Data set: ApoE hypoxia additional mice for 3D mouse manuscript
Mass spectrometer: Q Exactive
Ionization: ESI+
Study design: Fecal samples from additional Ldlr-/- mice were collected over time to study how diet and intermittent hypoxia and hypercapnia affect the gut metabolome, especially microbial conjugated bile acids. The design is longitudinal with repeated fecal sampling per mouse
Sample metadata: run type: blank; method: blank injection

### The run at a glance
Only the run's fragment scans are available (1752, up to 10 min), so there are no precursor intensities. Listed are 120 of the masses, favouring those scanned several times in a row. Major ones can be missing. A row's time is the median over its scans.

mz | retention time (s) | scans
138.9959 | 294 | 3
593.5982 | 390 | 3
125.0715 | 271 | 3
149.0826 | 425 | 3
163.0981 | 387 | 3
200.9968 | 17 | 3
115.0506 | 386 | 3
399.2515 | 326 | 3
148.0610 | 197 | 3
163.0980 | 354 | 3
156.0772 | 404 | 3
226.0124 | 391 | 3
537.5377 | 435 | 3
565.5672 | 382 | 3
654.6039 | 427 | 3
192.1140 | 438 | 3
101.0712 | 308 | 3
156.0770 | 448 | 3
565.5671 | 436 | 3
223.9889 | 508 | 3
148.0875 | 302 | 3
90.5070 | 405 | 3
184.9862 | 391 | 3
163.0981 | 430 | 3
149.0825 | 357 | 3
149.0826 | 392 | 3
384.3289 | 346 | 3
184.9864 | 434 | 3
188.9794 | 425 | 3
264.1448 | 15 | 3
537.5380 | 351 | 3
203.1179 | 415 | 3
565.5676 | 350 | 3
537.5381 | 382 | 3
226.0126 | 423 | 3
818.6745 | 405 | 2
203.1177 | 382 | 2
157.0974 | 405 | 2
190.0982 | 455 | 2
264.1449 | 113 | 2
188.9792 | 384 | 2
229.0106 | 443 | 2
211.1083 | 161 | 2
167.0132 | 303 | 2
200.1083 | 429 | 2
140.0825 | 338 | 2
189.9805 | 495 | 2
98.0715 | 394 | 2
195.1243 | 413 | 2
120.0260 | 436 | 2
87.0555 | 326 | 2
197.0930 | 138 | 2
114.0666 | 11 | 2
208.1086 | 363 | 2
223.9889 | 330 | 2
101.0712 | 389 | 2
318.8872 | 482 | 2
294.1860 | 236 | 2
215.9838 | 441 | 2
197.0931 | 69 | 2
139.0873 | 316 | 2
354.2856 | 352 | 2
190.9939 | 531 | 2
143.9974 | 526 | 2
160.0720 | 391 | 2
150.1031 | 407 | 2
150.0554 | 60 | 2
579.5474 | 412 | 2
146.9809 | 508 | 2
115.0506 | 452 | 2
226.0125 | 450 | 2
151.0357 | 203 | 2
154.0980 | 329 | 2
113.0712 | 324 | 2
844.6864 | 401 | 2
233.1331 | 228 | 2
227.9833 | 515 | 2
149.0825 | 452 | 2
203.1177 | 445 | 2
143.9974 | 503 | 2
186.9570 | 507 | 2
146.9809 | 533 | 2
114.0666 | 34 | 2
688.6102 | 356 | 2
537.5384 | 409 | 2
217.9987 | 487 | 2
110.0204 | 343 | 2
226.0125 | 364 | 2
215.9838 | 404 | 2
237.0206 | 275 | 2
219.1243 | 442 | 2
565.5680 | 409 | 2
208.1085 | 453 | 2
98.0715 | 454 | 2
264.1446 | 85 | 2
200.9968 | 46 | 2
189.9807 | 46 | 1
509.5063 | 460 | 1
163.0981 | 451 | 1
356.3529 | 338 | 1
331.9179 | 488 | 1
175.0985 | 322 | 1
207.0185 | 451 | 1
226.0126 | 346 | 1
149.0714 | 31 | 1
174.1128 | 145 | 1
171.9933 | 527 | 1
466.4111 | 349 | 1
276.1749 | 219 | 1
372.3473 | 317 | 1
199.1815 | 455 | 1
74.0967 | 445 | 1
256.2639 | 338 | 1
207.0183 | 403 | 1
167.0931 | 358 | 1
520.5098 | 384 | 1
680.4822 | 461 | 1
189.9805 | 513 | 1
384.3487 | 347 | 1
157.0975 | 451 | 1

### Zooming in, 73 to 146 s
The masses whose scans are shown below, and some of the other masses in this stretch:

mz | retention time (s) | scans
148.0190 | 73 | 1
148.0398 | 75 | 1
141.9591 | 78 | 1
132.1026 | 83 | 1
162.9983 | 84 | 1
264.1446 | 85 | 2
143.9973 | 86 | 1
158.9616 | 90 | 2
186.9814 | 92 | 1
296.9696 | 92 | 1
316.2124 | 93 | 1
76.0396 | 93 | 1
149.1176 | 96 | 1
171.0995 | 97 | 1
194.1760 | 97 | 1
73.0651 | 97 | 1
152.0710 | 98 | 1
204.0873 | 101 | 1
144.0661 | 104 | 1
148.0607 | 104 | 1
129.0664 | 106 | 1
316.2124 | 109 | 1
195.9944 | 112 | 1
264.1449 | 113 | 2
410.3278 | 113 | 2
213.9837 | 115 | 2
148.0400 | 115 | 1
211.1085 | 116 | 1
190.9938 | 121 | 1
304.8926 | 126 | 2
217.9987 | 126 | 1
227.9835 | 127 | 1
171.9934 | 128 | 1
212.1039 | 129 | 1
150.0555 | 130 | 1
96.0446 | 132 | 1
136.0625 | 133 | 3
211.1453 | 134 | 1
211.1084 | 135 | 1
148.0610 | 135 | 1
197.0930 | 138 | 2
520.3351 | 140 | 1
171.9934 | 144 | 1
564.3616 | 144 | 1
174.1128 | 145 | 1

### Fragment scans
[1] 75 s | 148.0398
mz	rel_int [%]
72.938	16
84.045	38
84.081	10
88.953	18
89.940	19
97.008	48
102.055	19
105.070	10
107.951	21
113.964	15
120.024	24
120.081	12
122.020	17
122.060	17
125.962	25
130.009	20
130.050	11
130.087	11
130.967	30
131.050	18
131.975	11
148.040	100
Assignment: Tentative composition C8H6NO2+. The call may need more than this one scan.

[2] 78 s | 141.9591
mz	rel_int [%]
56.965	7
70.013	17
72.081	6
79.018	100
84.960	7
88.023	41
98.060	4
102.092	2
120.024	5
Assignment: No confident match or formula.

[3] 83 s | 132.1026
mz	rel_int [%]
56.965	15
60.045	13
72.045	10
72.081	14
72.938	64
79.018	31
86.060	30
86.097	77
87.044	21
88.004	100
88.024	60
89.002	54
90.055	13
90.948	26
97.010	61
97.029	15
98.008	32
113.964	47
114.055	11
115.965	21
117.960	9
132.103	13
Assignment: C6H14NO2+; most likely C6H13NO2 as [M+H]+. No structure assigned. Some main peaks are unassigned, so the spectrum may be mixed.

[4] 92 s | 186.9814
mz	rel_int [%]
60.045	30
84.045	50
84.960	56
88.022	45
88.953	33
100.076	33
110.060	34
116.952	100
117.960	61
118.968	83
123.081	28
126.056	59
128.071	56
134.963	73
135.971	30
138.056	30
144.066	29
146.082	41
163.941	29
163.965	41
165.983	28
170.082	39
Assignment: Unknown.

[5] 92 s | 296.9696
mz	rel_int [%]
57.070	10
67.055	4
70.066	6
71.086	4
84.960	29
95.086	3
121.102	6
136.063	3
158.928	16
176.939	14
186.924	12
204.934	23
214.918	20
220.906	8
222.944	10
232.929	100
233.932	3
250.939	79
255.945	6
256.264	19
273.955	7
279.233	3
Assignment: Reads as inorganic or metal-containing ion. (p = 0.80)

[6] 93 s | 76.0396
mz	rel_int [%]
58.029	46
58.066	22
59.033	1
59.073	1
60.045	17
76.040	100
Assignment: C2H6NO2+; most likely C2H5NO2 as [M+H]+. No structure assigned. (p = 0.98). Likely class: Carboxylic acids and derivatives.
Annotated peaks:
76.040 C2H6NO2+ (precursor)
58.029 C2H4NO+ (H2O lost)
Structure candidates for C2H5NO2 [M+H]+, most likely first:
Glycine, NCC(=O)O 0.45
something else 0.55

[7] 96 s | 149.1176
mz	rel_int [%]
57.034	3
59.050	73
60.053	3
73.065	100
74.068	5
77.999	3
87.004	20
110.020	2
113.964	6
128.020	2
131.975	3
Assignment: C7H17O3+; most likely C7H16O3 as [M+H]+. No structure assigned. (p = 0.93). Likely class: Organooxygen compounds.
Annotated peaks:
73.065 C4H9O+ (C3H8O2 lost)
59.050 C3H7O+ (C4H10O2 lost)
Structure candidates for C7H16O3 [M+H]+, most likely first:
1-(1-methoxypropan-2-yloxy)propan-2-ol, COCC(C)OCC(C)O 0.13
2-(2-methoxypropoxy)propan-1-ol, COC(C)COC(C)CO 0.05
something else 0.82

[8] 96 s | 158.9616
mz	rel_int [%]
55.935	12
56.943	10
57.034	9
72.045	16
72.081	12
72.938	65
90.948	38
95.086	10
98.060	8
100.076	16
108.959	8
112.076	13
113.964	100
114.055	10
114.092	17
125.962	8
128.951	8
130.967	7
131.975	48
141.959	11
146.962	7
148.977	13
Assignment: Reads as salt cluster ion. (p = 0.80)

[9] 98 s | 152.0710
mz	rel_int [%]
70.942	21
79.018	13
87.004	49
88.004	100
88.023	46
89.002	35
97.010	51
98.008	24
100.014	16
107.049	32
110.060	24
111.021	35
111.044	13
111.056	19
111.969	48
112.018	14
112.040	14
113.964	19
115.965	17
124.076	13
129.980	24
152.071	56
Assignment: Mass differences fit CO to 124.076, C2H2O to 110.060, CH3NO to 107.049. By mass alone: 124.076 C7H10NO+, 112.040 C5H6NO2+, 111.056 C5H7N2O+, 111.044 C6H7O2+, 110.060 C6H8NO+, 107.049 C7H7O+, 79.018 C5H3O+.

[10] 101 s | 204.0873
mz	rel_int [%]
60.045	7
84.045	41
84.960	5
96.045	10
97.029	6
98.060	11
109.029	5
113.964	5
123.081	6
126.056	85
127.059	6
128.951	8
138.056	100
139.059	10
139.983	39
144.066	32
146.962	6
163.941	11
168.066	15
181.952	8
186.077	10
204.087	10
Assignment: Neutral formula C8H15NO6 ([M+H-H2O]+); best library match N-acetylglucosamine, SMILES CC(=O)NC1C(O)OC(CO)C(O)C1O. Compound class: Organic oxygen compounds / Organooxygen compounds.
Annotated peaks:
204.087 C8H14NO5+ (precursor)
186.077 C8H12NO4+ (H2O lost)
168.066 C8H10NO3+ (2 H2O lost)
144.066 C6H10NO3+ (C2H4O2 lost)
138.056 C7H8NO2+
126.056 C6H8NO2+ (C2H6O3 lost)
109.029 C6H5O2+
98.060 C5H8NO+
97.029 C5H5O2+
96.045 C5H6NO+
84.045 C4H6NO+

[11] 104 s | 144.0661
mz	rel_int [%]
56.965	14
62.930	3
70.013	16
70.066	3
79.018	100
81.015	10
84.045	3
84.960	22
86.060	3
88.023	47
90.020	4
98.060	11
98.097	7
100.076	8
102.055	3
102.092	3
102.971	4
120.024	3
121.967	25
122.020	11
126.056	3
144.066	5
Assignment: Mass differences fit CH2O2 to 98.060. By mass alone: 100.076 C5H10NO+, 98.060 C5H8NO+.

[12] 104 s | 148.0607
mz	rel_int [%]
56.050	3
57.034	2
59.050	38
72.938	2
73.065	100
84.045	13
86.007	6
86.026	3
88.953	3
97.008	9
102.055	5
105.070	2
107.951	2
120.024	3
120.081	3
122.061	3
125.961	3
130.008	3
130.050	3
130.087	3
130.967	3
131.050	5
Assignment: C5H10NO4+; most likely C5H9NO4 as [M+H]+. No structure assigned. (p = 0.96).
Annotated peaks:
102.055 C4H8NO2+ (CH2O2 lost)
84.045 C4H6NO+ (CH2O2 + H2O lost)
73.065 C4H9O+ (CHNO3 lost)
59.050 C3H7O+ (C2H3NO3 lost)
Structure candidates for C5H9NO4 [M+H]+, most likely first:
glutamic acid, NC(CCC(=O)O)C(=O)O 0.35
something else 0.65

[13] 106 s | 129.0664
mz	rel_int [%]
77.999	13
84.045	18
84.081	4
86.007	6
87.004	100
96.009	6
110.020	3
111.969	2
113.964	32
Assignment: Tentative composition C5H9N2O2+. Some main peaks are unassigned, so the spectrum may be mixed.

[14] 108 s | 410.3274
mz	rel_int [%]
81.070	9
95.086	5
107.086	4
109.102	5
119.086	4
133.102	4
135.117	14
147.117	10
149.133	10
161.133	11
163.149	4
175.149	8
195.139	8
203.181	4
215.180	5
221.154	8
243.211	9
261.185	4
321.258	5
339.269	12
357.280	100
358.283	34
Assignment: [M+NH4]+ of C24H40O4; probably Deoxycholic acid, CC(CCC(=O)O)C1CCC2C3CCC4CC(O)CCC4(C)C3CC(O)C12C or a near isomer. (p = 0.84). Likely class: Steroids and steroid derivatives.
Annotated peaks:
357.280 C24H37O2+ (2 H2O + NH3 lost)
339.269 C24H35O+
321.258 C24H33+
221.154 C14H21O2+
215.180 C16H23+
195.139 C12H19O2+
175.149 C13H19+
161.133 C12H17+
149.133 C11H17+
147.117 C11H15+
135.117 C10H15+
133.102 C10H13+
119.086 C9H11+
109.102 C8H13+
95.086 C7H11+
81.070 C6H9+
Structure candidates for C24H40O4 [M+NH4]+, most likely first:
Deoxycholic acid, CC(CCC(=O)O)C1CCC2C3CCC4CC(O)CCC4(C)C3CC(O)C12C 0.20
Hyodeoxycholic acid, CC(CCC(=O)O)C1CCC2C3CC(O)C4CC(O)CCC4(C)C3CCC12C 0.08
ChenoDeoxyCholic acid, CC(CCC(=O)O)C1CCC2C3C(O)CC4CC(O)CCC4(C)C3CCC12C 0.08
CC(CCC(=O)O)C1CCC2C3CCC4CC(O)CCC4(C)C3C(O)CC12C 0.04
11beta,12beta-Dihydroxy-5beta-cholan-24-oic Acid, CC(CCC(=O)O)C1CCC2C3CCC4CCCCC4(C)C3C(O)C(O)C12C 0.04
something else 0.56

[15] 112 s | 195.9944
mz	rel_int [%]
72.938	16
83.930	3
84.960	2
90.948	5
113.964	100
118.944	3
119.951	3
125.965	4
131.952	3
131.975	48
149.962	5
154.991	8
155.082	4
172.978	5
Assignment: Reads as inorganic or metal-containing ion. (p = 0.80)

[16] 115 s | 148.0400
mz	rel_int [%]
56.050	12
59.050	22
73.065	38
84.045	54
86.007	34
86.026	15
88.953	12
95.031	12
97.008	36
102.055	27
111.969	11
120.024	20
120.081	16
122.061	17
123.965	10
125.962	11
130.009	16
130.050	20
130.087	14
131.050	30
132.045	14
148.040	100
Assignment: Tentative composition C8H6NO2+.

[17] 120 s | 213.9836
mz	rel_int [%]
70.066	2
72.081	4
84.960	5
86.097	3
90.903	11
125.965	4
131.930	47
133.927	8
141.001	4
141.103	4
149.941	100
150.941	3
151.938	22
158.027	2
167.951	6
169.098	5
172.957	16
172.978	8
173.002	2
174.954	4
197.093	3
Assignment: Reads as inorganic or metal-containing ion. (p = 0.80)

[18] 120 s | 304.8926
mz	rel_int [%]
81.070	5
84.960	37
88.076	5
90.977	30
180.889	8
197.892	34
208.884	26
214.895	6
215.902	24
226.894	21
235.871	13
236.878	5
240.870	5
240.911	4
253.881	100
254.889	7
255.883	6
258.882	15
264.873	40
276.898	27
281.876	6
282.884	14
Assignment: Reads as inorganic or metal-containing ion. (p = 0.80)

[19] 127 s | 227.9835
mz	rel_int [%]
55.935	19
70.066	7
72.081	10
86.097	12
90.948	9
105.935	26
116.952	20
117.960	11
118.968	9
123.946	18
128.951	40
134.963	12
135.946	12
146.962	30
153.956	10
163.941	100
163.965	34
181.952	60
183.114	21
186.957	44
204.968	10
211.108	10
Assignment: Reads as inorganic or metal-containing ion. (p = 0.80)

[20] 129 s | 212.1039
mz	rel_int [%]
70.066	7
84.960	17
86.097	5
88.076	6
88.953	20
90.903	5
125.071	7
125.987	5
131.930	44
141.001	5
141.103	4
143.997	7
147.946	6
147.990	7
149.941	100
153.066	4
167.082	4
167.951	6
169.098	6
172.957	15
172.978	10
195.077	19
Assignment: Tentative composition C9H14N3O3+. The call may need more than this one scan. Some main peaks are unassigned, so the spectrum may be mixed.

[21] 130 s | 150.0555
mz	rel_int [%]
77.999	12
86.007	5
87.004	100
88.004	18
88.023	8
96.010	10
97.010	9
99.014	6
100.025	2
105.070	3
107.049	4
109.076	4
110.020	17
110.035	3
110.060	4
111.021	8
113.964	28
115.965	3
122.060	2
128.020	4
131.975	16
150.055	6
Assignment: Tentative composition C8H8NO2+. The call may need more than this one scan. Some main peaks are unassigned, so the spectrum may be mixed.

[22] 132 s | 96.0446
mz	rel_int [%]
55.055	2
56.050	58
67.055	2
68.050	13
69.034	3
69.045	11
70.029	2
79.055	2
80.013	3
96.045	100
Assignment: The ion is C5H6NO+. (p = 0.99).
Annotated peaks:
96.045 C5H6NO+ (precursor)
80.013 C4H2NO+ (CH4 lost)
70.029 C3H4NO+ (C2H2 lost)
69.034 C4H5O+ (HCN lost)
68.050 C4H6N+ (CO lost)

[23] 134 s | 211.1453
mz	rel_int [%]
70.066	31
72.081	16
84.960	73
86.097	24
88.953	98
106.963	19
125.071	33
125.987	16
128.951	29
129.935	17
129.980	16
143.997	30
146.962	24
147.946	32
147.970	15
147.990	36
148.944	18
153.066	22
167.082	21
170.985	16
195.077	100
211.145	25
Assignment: Tentative composition C11H19N2O2+. The call may need more than this one scan. Some main peaks are unassigned, so the spectrum may be mixed.

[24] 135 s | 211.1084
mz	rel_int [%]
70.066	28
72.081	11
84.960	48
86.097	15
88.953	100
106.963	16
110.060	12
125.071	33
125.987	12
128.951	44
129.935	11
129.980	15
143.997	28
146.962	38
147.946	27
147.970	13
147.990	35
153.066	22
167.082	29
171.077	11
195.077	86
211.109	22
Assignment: Tentative composition C10H15N2O3+. The call may need more than this one scan. Some main peaks are unassigned, so the spectrum may be mixed.

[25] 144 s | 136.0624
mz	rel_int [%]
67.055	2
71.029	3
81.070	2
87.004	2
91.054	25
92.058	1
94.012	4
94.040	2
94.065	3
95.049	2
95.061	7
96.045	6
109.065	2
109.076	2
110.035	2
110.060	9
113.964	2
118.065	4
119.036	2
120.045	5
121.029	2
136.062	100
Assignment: Tentative composition C5H6N5+.

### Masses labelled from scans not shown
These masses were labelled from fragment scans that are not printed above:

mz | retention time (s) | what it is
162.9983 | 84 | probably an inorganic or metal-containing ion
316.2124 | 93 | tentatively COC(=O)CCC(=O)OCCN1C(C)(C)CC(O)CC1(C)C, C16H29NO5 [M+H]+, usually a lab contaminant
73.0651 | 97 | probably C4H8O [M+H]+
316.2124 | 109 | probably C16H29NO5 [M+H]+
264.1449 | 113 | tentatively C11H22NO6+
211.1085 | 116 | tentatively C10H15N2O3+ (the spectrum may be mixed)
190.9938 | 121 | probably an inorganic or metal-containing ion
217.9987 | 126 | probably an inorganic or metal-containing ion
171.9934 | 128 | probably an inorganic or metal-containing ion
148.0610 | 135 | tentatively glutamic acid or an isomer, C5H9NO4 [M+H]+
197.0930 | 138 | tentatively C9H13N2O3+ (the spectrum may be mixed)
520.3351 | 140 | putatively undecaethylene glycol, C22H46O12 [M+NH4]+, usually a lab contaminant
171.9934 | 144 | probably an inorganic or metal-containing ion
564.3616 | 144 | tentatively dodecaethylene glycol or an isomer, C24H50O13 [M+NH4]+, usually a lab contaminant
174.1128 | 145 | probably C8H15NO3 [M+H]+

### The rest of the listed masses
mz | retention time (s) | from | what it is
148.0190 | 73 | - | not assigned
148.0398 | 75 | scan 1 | tentatively C8H6NO2+
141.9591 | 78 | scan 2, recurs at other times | not assigned (perhaps background, or a peak's tail)
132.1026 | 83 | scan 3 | probably C6H13NO2 [M+H]+ (the spectrum may be mixed)
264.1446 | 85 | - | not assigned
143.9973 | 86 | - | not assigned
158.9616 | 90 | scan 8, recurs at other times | probably a salt cluster ion (perhaps background, or a peak's tail)
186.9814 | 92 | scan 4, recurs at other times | not assigned (perhaps background, or a peak's tail)
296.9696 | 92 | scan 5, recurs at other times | probably an inorganic or metal-containing ion (perhaps background, or a peak's tail)
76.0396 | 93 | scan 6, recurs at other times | probably C2H5NO2 [M+H]+ (perhaps background, or a peak's tail)
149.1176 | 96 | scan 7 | probably C7H16O3 [M+H]+
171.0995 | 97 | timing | probably [M+Na]+ of the molecule that gives 149.1176 (C7H16O3)
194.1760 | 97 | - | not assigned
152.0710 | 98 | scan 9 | not assigned
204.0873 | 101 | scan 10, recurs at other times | putatively N-acetylglucosamine, C8H15NO6 [M+H-H2O]+ (perhaps background, or a peak's tail)
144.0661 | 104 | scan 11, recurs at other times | not assigned (perhaps background, or a peak's tail)
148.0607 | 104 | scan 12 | probably C5H9NO4 [M+H]+
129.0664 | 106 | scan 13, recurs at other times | tentatively C5H9N2O2+ (the spectrum may be mixed) (perhaps background, or a peak's tail)
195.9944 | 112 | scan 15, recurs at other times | probably an inorganic or metal-containing ion (perhaps background, or a peak's tail)
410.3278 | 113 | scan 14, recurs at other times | likely Deoxycholic acid or an isomer, C24H40O4 [M+NH4]+ (perhaps background, or a peak's tail)
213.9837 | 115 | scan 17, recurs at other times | probably an inorganic or metal-containing ion (perhaps background, or a peak's tail)
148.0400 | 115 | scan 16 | tentatively C8H6NO2+
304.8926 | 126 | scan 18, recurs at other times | probably an inorganic or metal-containing ion (perhaps background, or a peak's tail)
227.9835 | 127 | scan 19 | probably an inorganic or metal-containing ion
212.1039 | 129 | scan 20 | tentatively C9H14N3O3+ (the spectrum may be mixed)
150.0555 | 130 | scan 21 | tentatively C8H8NO2+ (the spectrum may be mixed)
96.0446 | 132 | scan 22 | C5H6NO+
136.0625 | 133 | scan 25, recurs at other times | tentatively C5H6N5+ (perhaps background, or a peak's tail)
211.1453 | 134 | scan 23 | tentatively C11H19N2O2+ (the spectrum may be mixed)
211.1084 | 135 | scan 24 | tentatively C10H15N2O3+ (the spectrum may be mixed)

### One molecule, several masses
- At 96 s, 2 masses probably come from one molecule, C7H16O3: 149.1176 [M+H]+ and 171.0995 [M+Na]+.